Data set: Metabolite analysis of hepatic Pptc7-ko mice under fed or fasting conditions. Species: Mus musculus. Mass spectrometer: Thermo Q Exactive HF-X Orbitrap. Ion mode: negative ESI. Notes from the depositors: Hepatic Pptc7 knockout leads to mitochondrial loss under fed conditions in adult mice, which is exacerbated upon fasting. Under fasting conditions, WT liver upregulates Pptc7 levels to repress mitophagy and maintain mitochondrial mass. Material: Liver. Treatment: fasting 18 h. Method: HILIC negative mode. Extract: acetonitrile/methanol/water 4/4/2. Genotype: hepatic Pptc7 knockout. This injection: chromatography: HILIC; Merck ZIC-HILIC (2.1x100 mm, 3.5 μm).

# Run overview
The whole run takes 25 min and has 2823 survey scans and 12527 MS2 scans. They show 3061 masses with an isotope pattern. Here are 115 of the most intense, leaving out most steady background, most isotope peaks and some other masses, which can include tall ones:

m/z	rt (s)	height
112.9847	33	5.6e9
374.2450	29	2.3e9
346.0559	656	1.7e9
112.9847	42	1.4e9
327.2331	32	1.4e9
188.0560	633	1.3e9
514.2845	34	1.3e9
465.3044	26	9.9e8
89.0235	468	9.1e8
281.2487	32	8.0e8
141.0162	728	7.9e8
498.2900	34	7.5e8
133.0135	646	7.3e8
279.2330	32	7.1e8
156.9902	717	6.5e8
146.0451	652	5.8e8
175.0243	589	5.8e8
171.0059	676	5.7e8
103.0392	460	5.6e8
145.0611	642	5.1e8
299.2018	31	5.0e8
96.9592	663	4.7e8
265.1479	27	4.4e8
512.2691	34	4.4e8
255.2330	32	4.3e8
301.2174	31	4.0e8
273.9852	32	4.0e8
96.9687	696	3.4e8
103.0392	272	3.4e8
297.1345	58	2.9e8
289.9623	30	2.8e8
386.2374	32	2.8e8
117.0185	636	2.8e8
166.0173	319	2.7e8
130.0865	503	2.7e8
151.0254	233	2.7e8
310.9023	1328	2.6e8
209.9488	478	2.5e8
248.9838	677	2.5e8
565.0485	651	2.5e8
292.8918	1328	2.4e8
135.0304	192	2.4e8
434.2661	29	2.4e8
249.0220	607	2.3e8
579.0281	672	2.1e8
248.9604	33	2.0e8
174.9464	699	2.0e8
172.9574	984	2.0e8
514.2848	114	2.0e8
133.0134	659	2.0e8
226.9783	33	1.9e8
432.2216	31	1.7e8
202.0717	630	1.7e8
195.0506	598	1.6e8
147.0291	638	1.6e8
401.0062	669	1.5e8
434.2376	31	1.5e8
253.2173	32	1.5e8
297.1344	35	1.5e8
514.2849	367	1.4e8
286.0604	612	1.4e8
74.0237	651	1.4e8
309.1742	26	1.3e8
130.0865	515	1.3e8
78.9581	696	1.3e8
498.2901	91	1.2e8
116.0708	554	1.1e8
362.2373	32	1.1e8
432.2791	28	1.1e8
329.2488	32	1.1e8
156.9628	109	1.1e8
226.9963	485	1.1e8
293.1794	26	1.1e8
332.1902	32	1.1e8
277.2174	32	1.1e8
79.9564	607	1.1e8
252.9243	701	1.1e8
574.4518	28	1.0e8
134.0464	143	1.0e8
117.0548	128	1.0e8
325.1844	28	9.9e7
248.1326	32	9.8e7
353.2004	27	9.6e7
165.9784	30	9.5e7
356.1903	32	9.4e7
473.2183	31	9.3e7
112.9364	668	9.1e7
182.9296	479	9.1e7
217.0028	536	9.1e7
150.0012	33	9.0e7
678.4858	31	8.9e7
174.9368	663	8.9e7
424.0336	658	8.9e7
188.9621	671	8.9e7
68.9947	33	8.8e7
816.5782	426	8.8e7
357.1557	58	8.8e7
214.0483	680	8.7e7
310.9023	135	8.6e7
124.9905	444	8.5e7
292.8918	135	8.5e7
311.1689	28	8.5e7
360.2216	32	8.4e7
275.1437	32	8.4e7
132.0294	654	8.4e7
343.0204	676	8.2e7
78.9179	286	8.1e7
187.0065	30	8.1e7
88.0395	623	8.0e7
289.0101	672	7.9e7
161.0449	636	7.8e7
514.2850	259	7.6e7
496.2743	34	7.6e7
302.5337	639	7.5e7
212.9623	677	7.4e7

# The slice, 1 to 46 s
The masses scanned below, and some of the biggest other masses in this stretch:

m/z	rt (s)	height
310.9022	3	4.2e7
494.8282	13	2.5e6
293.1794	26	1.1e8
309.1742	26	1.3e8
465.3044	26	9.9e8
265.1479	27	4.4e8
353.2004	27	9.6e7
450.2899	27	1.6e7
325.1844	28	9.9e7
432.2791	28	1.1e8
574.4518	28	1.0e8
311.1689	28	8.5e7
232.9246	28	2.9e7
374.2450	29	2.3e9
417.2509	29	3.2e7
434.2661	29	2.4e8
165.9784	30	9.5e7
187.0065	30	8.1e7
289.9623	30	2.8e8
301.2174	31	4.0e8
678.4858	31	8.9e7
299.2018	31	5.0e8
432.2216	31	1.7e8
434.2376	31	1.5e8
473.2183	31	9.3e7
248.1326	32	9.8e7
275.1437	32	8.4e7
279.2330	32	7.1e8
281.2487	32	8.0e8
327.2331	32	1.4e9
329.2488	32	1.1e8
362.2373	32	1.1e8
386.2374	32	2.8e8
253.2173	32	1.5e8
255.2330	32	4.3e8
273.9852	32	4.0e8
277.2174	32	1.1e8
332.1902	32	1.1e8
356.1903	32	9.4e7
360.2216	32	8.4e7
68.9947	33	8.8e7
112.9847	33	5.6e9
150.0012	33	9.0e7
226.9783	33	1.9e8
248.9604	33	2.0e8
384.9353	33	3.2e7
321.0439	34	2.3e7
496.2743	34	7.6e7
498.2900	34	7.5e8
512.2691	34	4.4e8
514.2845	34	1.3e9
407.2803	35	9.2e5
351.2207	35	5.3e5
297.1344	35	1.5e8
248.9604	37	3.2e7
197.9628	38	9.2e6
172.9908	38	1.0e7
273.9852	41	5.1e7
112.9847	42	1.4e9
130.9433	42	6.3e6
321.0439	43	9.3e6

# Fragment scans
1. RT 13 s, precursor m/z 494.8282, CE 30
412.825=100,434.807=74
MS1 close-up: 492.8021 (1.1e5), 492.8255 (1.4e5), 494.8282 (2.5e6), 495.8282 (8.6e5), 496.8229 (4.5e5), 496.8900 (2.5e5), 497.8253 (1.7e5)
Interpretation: Reads as inorganic or metal-containing ion. (p = 0.80)

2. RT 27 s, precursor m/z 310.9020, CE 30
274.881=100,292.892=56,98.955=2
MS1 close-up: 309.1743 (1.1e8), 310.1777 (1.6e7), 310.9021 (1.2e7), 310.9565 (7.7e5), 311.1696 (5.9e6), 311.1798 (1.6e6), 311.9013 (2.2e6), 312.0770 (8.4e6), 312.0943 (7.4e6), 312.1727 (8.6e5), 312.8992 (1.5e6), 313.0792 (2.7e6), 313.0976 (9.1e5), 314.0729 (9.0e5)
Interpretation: Best ion formula, uncertain: C5H5Cl2O9S-. Another ion of the same compound would help confirm this. (p = 0.63).
Peak assignments:
  274.881 C5HCl2O7S- (loss of 2 H2O)
  292.892 C5H3Cl2O8S- (loss of H2O)

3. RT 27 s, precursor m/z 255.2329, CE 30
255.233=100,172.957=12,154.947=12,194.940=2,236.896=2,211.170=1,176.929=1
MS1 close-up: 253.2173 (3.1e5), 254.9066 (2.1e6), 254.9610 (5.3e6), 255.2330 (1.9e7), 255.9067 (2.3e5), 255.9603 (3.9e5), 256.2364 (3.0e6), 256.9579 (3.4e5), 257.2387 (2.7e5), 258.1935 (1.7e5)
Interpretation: Likely formula C16H32O2 ([M-H]-, ion C16H31O2-).

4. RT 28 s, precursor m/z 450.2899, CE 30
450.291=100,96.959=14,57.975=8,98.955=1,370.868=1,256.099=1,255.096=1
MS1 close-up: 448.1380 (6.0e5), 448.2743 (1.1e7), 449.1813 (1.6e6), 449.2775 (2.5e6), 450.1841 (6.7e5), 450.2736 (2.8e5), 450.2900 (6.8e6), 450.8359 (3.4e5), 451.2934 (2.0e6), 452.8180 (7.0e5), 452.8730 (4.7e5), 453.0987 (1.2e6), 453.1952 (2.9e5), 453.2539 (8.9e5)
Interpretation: Tentative formulas, best first: C22H44NO6S-, score 0.27. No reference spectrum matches.

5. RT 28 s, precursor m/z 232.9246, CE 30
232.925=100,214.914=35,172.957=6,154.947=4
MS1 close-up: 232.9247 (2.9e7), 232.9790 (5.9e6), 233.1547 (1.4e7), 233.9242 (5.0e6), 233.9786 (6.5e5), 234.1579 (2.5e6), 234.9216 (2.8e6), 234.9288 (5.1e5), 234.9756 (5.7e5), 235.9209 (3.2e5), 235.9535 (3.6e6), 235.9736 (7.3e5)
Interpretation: Reads as inorganic or metal-containing ion. (p = 0.80)

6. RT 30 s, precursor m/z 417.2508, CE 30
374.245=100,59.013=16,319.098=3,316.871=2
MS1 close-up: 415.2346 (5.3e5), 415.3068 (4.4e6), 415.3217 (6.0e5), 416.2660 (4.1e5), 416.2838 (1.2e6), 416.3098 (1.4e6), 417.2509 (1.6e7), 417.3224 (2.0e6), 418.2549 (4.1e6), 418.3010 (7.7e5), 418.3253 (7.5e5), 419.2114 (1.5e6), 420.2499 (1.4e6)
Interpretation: Tentative formulas, best first: C22H33N4O4-, score 0.32. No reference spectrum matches.

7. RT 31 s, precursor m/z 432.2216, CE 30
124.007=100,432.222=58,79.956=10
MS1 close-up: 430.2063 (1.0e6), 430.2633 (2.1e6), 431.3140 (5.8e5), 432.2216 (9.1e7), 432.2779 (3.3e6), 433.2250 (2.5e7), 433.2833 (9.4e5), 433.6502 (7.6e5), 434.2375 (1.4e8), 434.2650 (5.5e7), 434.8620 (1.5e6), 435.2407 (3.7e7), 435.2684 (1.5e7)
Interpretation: Tentative formulas, best first: C24H34NO4S-, score 0.70. Top candidate: [M-H]- of C24H35NO4S. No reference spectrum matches.

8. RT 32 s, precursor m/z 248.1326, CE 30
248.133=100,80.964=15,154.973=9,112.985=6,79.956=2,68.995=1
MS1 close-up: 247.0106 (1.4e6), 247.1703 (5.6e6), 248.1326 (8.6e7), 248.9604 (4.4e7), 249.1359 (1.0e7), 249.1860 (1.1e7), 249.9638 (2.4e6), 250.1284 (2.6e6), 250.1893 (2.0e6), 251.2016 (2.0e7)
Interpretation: Likely formula C11H23NO3S ([M-H]-, ion C11H22NO3S-). (p = 0.75).
Ranked candidates for C11H23NO3S [M-H]-:
  0.07 CC(C)=CCCC(C)CNCCS(=O)(=O)O
  0.05 CCCCCC=CCN(C)CCS(=O)(=O)O (in silico)
  0.88 other
Peak assignments:
  80.964 HO3S-
  248.133 precursor

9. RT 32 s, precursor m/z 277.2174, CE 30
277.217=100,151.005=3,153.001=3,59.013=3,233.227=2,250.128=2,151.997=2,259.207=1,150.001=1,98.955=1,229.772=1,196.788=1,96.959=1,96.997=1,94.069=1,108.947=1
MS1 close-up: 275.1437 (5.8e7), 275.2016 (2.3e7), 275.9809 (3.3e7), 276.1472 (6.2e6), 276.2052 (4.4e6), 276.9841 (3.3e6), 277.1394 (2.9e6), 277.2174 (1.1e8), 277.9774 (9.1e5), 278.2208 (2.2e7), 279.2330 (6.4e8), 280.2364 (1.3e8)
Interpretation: Composition C18H29O2-; not identified further.

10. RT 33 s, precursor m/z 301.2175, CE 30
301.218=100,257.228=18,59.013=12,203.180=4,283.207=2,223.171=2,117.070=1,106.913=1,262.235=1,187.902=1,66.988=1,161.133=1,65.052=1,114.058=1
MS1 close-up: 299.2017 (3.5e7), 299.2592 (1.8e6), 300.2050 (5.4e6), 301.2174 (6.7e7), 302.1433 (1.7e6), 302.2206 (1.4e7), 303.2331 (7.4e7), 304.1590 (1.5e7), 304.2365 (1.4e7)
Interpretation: Likely the lipid FA 20:5 (C20H30O2, [M-H]-). (p = 0.89).
Peak assignments:
  59.013 C2H3O2-
  117.070 C9H9-
  161.133 C12H17-
  203.180 C15H23- (loss of C5H6O2)
  257.228 C19H29- (loss of CO2)
  301.218 precursor

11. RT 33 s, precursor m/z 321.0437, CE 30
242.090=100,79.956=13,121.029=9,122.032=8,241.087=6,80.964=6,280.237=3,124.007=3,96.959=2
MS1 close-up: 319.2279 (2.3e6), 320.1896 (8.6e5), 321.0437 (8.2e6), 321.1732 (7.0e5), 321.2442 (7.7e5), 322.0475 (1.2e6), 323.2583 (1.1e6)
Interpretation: Likely formula C15H14O6S ([M-H]-, ion C15H13O6S-). Much of the strong signal is not assigned to this ion.

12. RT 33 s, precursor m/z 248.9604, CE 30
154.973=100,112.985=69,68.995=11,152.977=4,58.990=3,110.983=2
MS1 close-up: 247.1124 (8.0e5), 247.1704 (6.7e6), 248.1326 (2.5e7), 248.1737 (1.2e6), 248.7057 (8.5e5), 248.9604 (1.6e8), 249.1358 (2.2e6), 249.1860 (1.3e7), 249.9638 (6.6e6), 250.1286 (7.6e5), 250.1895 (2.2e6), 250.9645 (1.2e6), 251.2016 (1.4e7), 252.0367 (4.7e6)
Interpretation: Reads as inorganic or metal-containing ion. (p = 0.80)

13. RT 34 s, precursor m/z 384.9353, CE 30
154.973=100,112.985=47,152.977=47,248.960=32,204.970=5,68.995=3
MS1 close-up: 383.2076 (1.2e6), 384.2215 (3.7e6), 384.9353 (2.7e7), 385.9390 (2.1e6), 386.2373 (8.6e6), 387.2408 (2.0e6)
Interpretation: Reads as inorganic or metal-containing ion. (p = 0.80)

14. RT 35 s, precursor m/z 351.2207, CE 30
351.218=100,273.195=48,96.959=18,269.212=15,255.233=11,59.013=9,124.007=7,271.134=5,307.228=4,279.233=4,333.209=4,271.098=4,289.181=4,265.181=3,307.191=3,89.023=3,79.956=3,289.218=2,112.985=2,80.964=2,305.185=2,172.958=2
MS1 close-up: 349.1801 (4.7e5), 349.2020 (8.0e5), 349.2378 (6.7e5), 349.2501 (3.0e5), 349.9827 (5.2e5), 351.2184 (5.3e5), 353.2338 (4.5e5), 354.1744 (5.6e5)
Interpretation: Best ion formula, uncertain: C17H35O5S-. Another ion of the same compound would help confirm this.

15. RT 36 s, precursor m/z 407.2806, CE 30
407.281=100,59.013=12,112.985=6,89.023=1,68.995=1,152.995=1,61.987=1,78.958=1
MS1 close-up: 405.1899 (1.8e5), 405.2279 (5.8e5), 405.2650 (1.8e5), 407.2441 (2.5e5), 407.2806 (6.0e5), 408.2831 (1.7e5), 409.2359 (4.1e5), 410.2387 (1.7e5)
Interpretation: Composition C24H39O5-; not identified further. A better scan would help confirm this. (p = 0.95).
Peak assignments:
  59.013 C2H3O2-
  89.023 C3H5O3-
  407.281 precursor

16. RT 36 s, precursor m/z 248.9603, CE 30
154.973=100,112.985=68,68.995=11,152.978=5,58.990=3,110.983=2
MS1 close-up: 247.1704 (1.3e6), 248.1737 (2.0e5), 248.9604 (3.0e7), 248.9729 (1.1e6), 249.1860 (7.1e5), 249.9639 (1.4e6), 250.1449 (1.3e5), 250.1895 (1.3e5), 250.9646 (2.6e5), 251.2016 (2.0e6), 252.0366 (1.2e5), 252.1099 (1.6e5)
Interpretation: Reads as inorganic or metal-containing ion. (p = 0.80)

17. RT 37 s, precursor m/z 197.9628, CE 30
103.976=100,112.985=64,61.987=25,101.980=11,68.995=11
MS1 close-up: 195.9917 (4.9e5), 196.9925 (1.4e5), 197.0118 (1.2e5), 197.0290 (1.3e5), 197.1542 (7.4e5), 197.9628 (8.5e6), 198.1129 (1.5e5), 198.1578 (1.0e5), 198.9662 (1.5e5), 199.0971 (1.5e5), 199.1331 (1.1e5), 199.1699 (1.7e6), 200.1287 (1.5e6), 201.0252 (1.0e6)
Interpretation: Reads as inorganic or metal-containing ion. (p = 0.80)

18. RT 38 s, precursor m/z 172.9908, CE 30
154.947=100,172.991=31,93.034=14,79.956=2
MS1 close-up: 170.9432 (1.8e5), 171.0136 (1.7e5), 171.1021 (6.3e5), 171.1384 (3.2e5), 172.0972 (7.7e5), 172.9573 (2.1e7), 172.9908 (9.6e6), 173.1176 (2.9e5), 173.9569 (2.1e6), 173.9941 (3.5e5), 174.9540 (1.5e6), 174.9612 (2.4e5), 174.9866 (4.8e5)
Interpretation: Composition C6H5O4S-; not identified further. Much of the strong signal is not assigned to this ion. The spectrum may be mixed.

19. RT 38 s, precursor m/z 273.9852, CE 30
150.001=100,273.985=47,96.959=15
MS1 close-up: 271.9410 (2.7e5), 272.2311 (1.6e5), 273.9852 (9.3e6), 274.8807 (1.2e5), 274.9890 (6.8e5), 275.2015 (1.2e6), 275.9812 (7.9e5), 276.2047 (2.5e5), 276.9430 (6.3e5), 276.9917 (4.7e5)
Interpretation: Likely formula C9H9NO5S2 ([M-H]-, ion C9H8NO5S2-). (p = 0.99).
Ranked candidates for C9H9NO5S2 [M-H]-:
  0.08 O=c1c2ccccc2sn1CCOS(=O)(=O)O (in silico)
  0.04 O=c1sc2ccccc2n1CCOS(=O)(=O)O (in silico)
  0.88 other
Peak assignments:
  96.959 HO4S-
  150.001 C7H4NOS-
  273.985 precursor

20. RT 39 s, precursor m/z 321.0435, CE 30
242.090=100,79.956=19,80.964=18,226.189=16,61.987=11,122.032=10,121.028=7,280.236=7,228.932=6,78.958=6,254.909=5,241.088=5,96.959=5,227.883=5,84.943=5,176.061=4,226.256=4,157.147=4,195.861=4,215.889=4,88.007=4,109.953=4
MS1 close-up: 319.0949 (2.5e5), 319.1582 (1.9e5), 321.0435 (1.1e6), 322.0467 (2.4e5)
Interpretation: Composition C15H13O6S-; not identified further. A better scan would help confirm this. Much of the strong signal is not assigned to this ion.

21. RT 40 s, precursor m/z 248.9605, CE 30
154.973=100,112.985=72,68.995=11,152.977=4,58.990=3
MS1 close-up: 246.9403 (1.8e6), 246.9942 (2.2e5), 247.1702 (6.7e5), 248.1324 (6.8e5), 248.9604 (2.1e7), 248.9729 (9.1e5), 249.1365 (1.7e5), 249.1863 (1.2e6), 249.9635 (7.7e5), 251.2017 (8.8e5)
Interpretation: Reads as inorganic or metal-containing ion. (p = 0.80)

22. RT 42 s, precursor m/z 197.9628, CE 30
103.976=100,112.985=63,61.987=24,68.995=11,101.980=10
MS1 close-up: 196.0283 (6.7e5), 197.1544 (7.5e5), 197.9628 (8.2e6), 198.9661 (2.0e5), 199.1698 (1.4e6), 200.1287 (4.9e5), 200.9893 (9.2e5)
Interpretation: Reads as inorganic or metal-containing ion. (p = 0.80)

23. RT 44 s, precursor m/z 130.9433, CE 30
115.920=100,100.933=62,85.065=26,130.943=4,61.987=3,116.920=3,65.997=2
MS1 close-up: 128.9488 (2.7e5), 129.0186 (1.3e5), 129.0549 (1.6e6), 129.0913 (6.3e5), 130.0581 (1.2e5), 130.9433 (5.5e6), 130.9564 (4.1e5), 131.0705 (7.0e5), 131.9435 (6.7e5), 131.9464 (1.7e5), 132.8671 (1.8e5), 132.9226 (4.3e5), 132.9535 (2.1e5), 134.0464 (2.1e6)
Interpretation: Reads as inorganic or metal-containing ion. (p = 0.80)

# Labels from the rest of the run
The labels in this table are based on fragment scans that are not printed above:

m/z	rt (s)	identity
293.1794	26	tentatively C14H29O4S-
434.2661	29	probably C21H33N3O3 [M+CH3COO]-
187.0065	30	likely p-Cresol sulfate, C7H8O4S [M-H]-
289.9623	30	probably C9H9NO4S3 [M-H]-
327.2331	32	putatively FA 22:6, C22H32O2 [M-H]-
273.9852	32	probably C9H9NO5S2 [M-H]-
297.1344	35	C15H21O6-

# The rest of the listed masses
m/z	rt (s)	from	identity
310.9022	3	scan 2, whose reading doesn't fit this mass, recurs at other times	unknown (perhaps background, or a peak's tail)
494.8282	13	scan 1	probably an inorganic or metal-containing ion
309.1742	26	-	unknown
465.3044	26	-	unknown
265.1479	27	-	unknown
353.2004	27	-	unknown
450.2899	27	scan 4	unknown
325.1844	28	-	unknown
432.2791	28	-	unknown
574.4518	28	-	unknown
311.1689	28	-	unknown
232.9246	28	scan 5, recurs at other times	probably an inorganic or metal-containing ion (perhaps background, or a peak's tail)
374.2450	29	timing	probably [M-H]- of the molecule that gives 434.2661 (C21H33N3O3)
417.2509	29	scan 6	unknown
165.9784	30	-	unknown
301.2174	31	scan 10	likely FA 20:5, C20H30O2 [M-H]-
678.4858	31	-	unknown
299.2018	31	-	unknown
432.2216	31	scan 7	unknown
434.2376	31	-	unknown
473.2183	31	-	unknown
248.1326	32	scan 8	probably C11H23NO3S [M-H]-
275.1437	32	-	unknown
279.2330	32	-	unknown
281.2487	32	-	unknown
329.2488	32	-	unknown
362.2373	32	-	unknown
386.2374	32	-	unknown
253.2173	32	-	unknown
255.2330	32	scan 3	probably C16H32O2 [M-H]-
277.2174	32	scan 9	probably C18H29O2-
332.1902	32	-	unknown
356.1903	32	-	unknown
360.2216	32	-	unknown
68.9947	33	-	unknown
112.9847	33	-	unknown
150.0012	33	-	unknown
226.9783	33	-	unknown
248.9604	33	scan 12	probably an inorganic or metal-containing ion
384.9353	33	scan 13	probably an inorganic or metal-containing ion
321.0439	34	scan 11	probably C15H14O6S [M-H]- (the spectrum may be mixed)
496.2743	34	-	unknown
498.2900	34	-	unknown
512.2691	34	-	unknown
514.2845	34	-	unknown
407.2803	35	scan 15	probably C24H39O5-
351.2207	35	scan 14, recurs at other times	tentatively C17H35O5S- (perhaps background, or a peak's tail)
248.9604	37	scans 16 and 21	probably an inorganic or metal-containing ion
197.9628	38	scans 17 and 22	probably an inorganic or metal-containing ion
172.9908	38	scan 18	probably C6H5O4S- (the spectrum may be mixed)
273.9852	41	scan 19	probably C9H9NO5S2 [M-H]-
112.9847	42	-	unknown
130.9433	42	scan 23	probably an inorganic or metal-containing ion
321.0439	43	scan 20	probably C15H13O6S- (the spectrum may be mixed)

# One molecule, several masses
- At 29 s, 2 masses probably come from one molecule, C21H33N3O3: 434.2661 [M+CH3COO]- and 374.2450 [M-H]-.